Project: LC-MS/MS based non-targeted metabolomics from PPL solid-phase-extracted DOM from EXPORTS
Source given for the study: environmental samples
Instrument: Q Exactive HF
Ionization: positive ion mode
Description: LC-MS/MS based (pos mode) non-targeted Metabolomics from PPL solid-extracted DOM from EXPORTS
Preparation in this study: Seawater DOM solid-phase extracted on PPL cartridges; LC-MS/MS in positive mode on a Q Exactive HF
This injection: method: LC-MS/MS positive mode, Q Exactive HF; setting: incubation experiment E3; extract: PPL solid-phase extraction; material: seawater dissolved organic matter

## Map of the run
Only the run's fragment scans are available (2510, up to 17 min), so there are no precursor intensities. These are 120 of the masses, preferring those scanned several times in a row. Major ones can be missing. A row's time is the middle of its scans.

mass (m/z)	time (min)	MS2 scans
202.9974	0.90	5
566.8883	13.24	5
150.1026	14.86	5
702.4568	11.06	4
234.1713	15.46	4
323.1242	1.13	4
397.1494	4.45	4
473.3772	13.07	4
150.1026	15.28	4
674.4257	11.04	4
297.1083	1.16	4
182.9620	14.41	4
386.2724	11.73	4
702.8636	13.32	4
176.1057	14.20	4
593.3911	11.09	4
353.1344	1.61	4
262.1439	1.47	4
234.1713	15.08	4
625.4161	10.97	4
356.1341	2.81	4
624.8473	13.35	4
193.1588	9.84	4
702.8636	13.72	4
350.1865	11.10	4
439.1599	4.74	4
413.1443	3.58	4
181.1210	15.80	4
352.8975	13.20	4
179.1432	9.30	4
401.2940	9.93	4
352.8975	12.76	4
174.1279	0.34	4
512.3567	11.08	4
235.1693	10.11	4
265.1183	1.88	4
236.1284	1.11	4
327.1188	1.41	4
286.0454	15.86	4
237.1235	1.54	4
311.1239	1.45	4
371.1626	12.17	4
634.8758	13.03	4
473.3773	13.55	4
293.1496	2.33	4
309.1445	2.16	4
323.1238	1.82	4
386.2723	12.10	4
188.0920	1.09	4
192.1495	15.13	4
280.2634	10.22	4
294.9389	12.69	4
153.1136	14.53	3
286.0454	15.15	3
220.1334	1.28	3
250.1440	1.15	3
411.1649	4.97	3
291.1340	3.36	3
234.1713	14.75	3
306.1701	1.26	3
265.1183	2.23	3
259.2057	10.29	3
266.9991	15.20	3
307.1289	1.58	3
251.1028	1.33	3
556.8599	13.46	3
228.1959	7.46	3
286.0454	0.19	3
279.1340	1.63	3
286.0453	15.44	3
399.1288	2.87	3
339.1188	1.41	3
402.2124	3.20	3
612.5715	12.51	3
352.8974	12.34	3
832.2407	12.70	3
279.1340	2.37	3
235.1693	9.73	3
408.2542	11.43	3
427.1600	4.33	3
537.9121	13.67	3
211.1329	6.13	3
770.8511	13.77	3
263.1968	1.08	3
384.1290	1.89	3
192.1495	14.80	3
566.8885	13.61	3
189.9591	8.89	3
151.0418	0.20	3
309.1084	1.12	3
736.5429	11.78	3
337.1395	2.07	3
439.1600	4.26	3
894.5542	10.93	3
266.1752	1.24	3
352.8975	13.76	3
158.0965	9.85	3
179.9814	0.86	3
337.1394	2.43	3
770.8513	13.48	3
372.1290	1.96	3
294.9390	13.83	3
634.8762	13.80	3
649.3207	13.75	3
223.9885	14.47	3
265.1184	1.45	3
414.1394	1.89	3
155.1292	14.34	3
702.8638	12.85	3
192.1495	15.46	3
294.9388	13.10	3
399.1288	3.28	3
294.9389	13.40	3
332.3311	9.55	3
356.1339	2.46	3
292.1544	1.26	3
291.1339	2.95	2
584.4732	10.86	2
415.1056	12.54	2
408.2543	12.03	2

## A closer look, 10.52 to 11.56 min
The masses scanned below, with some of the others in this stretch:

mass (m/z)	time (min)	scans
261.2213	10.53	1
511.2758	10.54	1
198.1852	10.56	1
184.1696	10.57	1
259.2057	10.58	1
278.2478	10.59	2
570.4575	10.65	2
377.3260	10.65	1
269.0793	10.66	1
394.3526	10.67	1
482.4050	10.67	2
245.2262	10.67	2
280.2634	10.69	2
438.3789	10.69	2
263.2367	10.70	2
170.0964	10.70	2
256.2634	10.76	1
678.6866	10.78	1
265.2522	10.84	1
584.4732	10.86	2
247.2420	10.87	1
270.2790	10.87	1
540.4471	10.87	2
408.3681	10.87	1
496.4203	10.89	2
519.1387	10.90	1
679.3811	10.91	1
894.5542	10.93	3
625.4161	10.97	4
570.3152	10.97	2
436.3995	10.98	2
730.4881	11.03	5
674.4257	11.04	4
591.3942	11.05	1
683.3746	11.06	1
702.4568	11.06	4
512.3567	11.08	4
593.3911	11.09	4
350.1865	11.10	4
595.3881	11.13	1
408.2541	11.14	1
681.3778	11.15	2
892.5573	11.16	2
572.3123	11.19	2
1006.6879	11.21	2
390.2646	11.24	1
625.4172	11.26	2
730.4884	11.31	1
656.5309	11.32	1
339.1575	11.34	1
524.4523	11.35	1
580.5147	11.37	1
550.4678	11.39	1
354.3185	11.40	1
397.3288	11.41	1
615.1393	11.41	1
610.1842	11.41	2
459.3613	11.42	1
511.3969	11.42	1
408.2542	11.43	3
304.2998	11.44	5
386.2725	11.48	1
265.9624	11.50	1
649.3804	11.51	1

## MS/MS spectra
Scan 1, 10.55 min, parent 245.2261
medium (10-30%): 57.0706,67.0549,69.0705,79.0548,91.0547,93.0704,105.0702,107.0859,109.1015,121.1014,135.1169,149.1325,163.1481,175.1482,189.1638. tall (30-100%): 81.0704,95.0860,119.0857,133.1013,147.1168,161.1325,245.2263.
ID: Ion formula C18H29+; adduct and structure open. (p = 1.00).
Candidates for C18H30O [M+H-H2O]+, with the chance of each:
- octadeca-7,9,12,15-tetraen-6-ol, CCC=CCC=CCC=CC=CC(O)CCCCC: 44%
- octadeca-3,6,10,12-tetraen-9-ol, CCC=CCC=CCC(O)C=CC=CCCCCC: 6%
- octadeca-4,6,9,12-tetraen-3-ol, CCCCCC=CCC=CCC=CC=CC(O)CC: 4%
- not listed: 46%

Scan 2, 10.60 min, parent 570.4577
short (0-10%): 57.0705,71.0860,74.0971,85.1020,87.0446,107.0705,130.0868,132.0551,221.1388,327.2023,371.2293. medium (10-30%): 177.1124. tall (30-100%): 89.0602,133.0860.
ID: C29H64NO9+; most likely C29H60O9 as [M+NH4]+. No structure assigned. (p = 0.95).
Candidates for C29H60O9 [M+NH4]+, with the chance of each:
- CCCCCCCCCCCC(C)OCCOCCOCCOCCOCCOCCOCCOCCO: 26%
- CCCCCCCCCCCCCOCCOCCOCCOCCOCCOCCOCCOCCO: 14%
- CCCCCCCCCCC(CC)OCCOCCOCCOCCOCCOCCOCCOCCO (in silico): 4%
- CCCCCCC(CCCCCC)OCCOCCOCCOCCOCCOCCOCCOCCO (in silico): 3%
- not listed: 53%

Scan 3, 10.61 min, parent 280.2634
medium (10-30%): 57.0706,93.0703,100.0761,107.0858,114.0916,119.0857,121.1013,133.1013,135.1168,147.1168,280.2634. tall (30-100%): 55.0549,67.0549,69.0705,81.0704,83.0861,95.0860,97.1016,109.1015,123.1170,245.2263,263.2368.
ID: Mass differences fit NH3 to 263.2368, H2O + NH3 to 245.2263. A weak lead: FA 18:2 amide, C18H33NO, [M+H]+. (p = 0.66)

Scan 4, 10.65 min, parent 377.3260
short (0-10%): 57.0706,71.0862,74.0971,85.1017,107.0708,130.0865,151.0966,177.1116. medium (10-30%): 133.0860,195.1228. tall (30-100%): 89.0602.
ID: Tentatively 2-[2-[2-(2-tridecoxyethoxy)ethoxy]ethoxy]ethanol, CCCCCCCCCCCCCOCCOCCOCCOCCO or a related isomer (C21H44O5, [M+H]+). (p = 0.58)

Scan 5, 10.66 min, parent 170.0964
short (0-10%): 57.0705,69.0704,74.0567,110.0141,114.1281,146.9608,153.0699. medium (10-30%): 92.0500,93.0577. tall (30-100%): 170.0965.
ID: Ion formula C12H12N+; adduct and structure open. (p = 1.00)

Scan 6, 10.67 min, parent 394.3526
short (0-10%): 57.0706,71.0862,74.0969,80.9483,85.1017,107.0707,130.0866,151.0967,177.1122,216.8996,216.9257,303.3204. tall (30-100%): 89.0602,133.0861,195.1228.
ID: Comes out with scan 4, and together they fit one molecule, C21H44O5, as [M+H]+ there and [M+NH4]+ here. So this ion is probably C21H48NO5+.
Candidates for C21H44O5 [M+NH4]+, with the chance of each:
- 2-[2-[2-(2-tridecoxyethoxy)ethoxy]ethoxy]ethanol, CCCCCCCCCCCCCOCCOCCOCCOCCO: 13%
- 2-[2-[2-(2-tridecan-7-yloxyethoxy)ethoxy]ethoxy]ethanol, CCCCCCC(CCCCCC)OCCOCCOCCOCCO: 6%
- CCCCCCCCCCCC(C)OCCOCCOCCOCCO (in silico): 4%
- not listed: 77%

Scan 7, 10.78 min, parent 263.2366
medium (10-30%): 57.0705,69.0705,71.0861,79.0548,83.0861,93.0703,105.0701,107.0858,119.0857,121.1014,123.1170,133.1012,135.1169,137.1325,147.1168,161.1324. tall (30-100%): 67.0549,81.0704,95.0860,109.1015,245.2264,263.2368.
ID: Appears at about the same time as scan 3, and the two masses fit one molecule, C18H33NO, as [M+H]+ there and [M+H-NH3]+ here. The ion is then C18H31O+.

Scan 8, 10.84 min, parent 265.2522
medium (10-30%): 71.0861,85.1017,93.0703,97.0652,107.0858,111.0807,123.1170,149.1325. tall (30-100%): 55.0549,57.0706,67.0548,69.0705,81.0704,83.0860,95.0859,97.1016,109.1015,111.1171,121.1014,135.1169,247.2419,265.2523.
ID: Assigned product ions: 83.0860 C6H11+, 69.0705 C5H9+. Ion formula C18H33O+; adduct and structure open. (p = 1.00) Likely class: Fatty Acyls.

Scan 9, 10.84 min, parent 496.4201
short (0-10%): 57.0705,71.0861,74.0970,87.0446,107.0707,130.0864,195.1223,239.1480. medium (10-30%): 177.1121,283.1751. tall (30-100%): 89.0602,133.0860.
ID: C26H58NO7+; most likely C26H54O7 as [M+NH4]+. No structure assigned. (p = 0.91)

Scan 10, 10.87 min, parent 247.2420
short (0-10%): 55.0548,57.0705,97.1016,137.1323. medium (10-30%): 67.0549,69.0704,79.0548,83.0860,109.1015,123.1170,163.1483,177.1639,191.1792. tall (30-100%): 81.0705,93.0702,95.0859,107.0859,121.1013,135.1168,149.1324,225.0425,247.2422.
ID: Assigned product ions: 149.1324 C11H17+, 135.1168 C10H15+, 121.1013 C9H13+, 107.0859 C8H11+. Ion formula C18H31+; adduct and structure open. (p = 0.97)

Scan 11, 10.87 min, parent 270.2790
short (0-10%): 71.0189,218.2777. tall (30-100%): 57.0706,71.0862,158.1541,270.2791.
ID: Peaks explained: 158.1541 C9H20NO+, 71.0862 C5H11+, 57.0706 C4H9+. C17H36NO+; most likely C17H35NO as [M+H]+. No structure assigned. (p = 0.97).
Candidates for C17H35NO [M+H]+, with the chance of each:
- N,N-bis(2-ethylhexyl)formamide, CCCCC(CC)CN(C=O)CC(CC)CCCC: 28%
- N,N-dioctylformamide, CCCCCCCCN(C=O)CCCCCCCC: 6%
- N-octylnonanamide, CCCCCCCCNC(=O)CCCCCCCC: 4%
- not listed: 62%

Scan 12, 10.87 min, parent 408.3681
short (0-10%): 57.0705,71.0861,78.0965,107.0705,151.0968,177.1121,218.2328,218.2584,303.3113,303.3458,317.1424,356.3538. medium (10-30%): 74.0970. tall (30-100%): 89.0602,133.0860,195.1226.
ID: Peaks explained: 195.1226 C8H19O5+, 151.0968 C6H15O4+, 107.0705 C4H11O3+. Ion formula C22H50NO5+; adduct and structure open. (p = 0.99)

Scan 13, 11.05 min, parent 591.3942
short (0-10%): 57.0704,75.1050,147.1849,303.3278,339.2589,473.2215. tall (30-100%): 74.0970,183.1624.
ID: By mass alone: 74.0970 C4H12N+. Tentative formulas, best first: C40H51N2O2+ 0.16.

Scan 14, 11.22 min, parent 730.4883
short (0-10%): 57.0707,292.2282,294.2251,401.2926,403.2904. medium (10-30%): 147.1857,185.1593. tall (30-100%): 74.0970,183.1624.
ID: By mass alone: 74.0970 C4H12N+. Tentative formulas, best first: C42H68NO9+ 0.50.

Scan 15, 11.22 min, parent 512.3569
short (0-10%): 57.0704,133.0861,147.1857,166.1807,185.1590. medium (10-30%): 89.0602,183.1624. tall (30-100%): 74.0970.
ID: By mass alone: 89.0602 C4H9O2+, 74.0970 C4H12N+. Tentative formulas, best first: C28H50NO7+ 0.26.

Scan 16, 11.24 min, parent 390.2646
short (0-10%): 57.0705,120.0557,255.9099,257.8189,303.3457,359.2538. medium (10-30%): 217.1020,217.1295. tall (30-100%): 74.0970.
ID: By mass alone: 74.0970 C4H12N+, 57.0705 C4H9+. Tentative formulas, best first: C23H36NO4+ 0.48.

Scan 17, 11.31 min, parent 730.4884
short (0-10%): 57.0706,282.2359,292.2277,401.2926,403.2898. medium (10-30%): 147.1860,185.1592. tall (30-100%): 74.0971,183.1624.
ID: Tentative formulas, best first: C42H68NO9+ 0.61. If right, neutral C42H67NO9, [M+H]+. Under C42H68NO9+: fragment formulas: 292.2277 C18H30NO2+, 74.0971 C4H12N+.

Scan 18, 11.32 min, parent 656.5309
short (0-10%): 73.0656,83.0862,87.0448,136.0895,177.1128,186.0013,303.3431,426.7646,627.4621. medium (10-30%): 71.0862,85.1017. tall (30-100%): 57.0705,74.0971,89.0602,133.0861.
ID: Assigned product ions: 85.1017 C6H13+, 73.0656 C4H9O+, 71.0862 C5H11+, 57.0705 C4H9+. Ion formula C34H74NO10+; adduct and structure open. (p = 1.00) Likely class: Organooxygen compounds.

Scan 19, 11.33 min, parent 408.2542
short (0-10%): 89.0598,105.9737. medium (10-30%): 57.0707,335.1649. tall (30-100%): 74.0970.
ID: By mass alone: 89.0598 C4H9O2+, 74.0970 C4H12N+. Tentative formulas, best first: C26H34NO3+ 0.29.

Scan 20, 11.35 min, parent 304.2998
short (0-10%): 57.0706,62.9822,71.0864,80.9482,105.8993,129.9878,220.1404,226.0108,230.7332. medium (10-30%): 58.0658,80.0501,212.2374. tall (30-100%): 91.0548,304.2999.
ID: Peaks explained: 212.2374 C14H30N+, 91.0548 C7H7+, 80.0501 C5H6N+, 71.0864 C5H11+, 58.0658 C3H8N+, 57.0706 C4H9+. Likely Benzododecinium, CCCCCCCCCCCC[N+](C)(C)Cc1ccccc1 or a close isomer (C21H38N, [M]+). (p = 0.71)

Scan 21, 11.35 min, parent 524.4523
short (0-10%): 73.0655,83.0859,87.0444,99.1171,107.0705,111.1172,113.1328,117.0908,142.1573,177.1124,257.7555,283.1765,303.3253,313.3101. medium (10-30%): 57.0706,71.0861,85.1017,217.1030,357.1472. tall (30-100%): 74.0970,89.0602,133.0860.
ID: Ion formula C28H62NO7+; adduct and structure open. (p = 0.99)

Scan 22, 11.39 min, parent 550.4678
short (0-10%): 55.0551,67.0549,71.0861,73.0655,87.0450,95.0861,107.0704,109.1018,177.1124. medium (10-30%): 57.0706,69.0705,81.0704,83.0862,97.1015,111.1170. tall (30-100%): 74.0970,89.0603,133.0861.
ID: Ion formula C30H64NO7+; adduct and structure open. (p = 0.95)

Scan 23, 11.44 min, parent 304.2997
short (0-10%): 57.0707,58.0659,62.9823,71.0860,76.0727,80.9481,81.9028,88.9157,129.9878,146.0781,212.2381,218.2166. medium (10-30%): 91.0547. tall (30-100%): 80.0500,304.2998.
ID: Likely Benzododecinium, CCCCCCCCCCCC[N+](C)(C)Cc1ccccc1 or a close isomer (C21H38N, [M]+). (p = 0.71)

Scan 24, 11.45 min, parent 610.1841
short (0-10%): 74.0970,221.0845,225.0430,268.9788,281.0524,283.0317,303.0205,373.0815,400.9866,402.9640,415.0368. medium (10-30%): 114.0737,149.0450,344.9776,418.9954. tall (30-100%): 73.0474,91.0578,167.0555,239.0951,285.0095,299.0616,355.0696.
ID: Reads as siloxane background ion. (p = 0.95)

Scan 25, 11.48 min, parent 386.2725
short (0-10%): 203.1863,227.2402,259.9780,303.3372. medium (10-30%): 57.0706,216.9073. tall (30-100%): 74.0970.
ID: By mass alone: 74.0970 C4H12N+. Tentative formulas, best first: C21H40NO3S+ 0.47.

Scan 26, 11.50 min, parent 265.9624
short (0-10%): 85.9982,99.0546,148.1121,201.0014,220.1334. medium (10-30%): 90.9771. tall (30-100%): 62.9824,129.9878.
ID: Reads as inorganic or metal-containing ion. (p = 0.80)

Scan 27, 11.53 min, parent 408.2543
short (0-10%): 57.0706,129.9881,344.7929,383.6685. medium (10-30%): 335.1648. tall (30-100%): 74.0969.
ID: By mass alone: 74.0969 C4H12N+. Tentative formulas, best first: C26H34NO3+ 0.20.

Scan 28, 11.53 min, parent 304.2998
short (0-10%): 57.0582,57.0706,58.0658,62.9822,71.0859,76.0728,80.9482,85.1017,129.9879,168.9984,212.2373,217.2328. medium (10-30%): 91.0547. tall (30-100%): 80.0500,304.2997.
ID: Likely Benzododecinium, CCCCCCCCCCCC[N+](C)(C)Cc1ccccc1 or a close isomer (C21H38N, [M]+). (p = 0.71)

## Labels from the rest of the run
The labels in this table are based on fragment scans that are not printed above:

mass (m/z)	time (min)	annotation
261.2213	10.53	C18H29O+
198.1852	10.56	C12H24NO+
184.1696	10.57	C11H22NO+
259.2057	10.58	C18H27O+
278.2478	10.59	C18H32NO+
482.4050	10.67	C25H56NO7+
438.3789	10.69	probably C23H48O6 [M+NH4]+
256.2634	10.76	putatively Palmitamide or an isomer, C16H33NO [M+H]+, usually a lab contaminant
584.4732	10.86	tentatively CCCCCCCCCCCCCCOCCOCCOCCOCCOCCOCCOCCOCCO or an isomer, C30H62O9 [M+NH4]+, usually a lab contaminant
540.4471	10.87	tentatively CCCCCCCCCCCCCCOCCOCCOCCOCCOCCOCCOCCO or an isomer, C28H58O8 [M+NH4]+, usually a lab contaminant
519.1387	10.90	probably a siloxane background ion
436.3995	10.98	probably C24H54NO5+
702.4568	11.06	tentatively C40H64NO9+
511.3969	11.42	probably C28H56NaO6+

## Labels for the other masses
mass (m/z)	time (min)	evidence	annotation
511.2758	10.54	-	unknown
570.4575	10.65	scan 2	probably C29H60O9 [M+NH4]+
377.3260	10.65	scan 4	tentatively 2-[2-[2-(2-tridecoxyethoxy)ethoxy]ethoxy]ethanol or an isomer, C21H44O5 [M+H]+, usually a lab contaminant
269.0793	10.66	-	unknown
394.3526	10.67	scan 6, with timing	probably [M+NH4]+ of the molecule that gives 377.3260 (C21H44O5), usually a lab contaminant
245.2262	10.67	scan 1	C18H29+
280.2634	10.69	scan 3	tentatively FA 18:2 amide, C18H33NO [M+H]+
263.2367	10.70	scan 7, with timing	probably [M+H-NH3]+ of the molecule that gives 280.2634 (tentatively FA 18:2 amide)
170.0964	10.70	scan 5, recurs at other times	C12H12N+ (perhaps background, or a peak's tail)
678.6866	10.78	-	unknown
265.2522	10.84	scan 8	C18H33O+
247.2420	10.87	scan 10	C18H31+
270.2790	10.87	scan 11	probably C17H35NO [M+H]+
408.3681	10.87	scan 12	C22H50NO5+
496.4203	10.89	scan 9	probably C26H54O7 [M+NH4]+, in a PEG-type series, so probably a contaminant
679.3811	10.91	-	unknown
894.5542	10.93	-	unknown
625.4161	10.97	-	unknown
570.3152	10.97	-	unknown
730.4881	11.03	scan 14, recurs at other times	unknown (perhaps background, or a peak's tail)
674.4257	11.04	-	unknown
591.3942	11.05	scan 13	unknown
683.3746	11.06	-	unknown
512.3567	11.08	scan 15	unknown
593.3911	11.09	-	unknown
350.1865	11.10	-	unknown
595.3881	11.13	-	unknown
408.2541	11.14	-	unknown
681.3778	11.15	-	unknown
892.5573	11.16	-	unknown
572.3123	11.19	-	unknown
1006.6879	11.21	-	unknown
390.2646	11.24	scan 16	unknown
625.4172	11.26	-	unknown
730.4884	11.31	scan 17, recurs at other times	unknown (perhaps background, or a peak's tail)
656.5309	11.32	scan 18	C34H74NO10+
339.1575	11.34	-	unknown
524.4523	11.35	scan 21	C28H62NO7+
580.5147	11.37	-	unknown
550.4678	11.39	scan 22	C30H64NO7+
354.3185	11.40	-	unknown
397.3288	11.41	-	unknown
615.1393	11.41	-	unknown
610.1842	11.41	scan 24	probably a siloxane background ion
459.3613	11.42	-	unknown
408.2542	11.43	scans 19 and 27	unknown
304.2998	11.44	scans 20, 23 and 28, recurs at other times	likely Benzododecinium or an isomer, C21H38N [M]+, usually a lab contaminant (perhaps background, or a peak's tail)
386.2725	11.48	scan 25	unknown
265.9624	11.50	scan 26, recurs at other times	probably an inorganic or metal-containing ion (perhaps background, or a peak's tail)
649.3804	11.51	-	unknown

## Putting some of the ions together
- At 10.65 min, 2 masses probably come from one molecule, tentatively 2-[2-[2-(2-tridecoxyethoxy)ethoxy]ethoxy]ethanol or an isomer (C21H44O5), usually a lab contaminant: 377.3260 [M+H]+ and 394.3526 [M+NH4]+.
- At 10.69 min, 2 masses probably come from one molecule, tentatively FA 18:2 amide (C18H33NO): 280.2634 [M+H]+ and 263.2367 [M+H-NH3]+.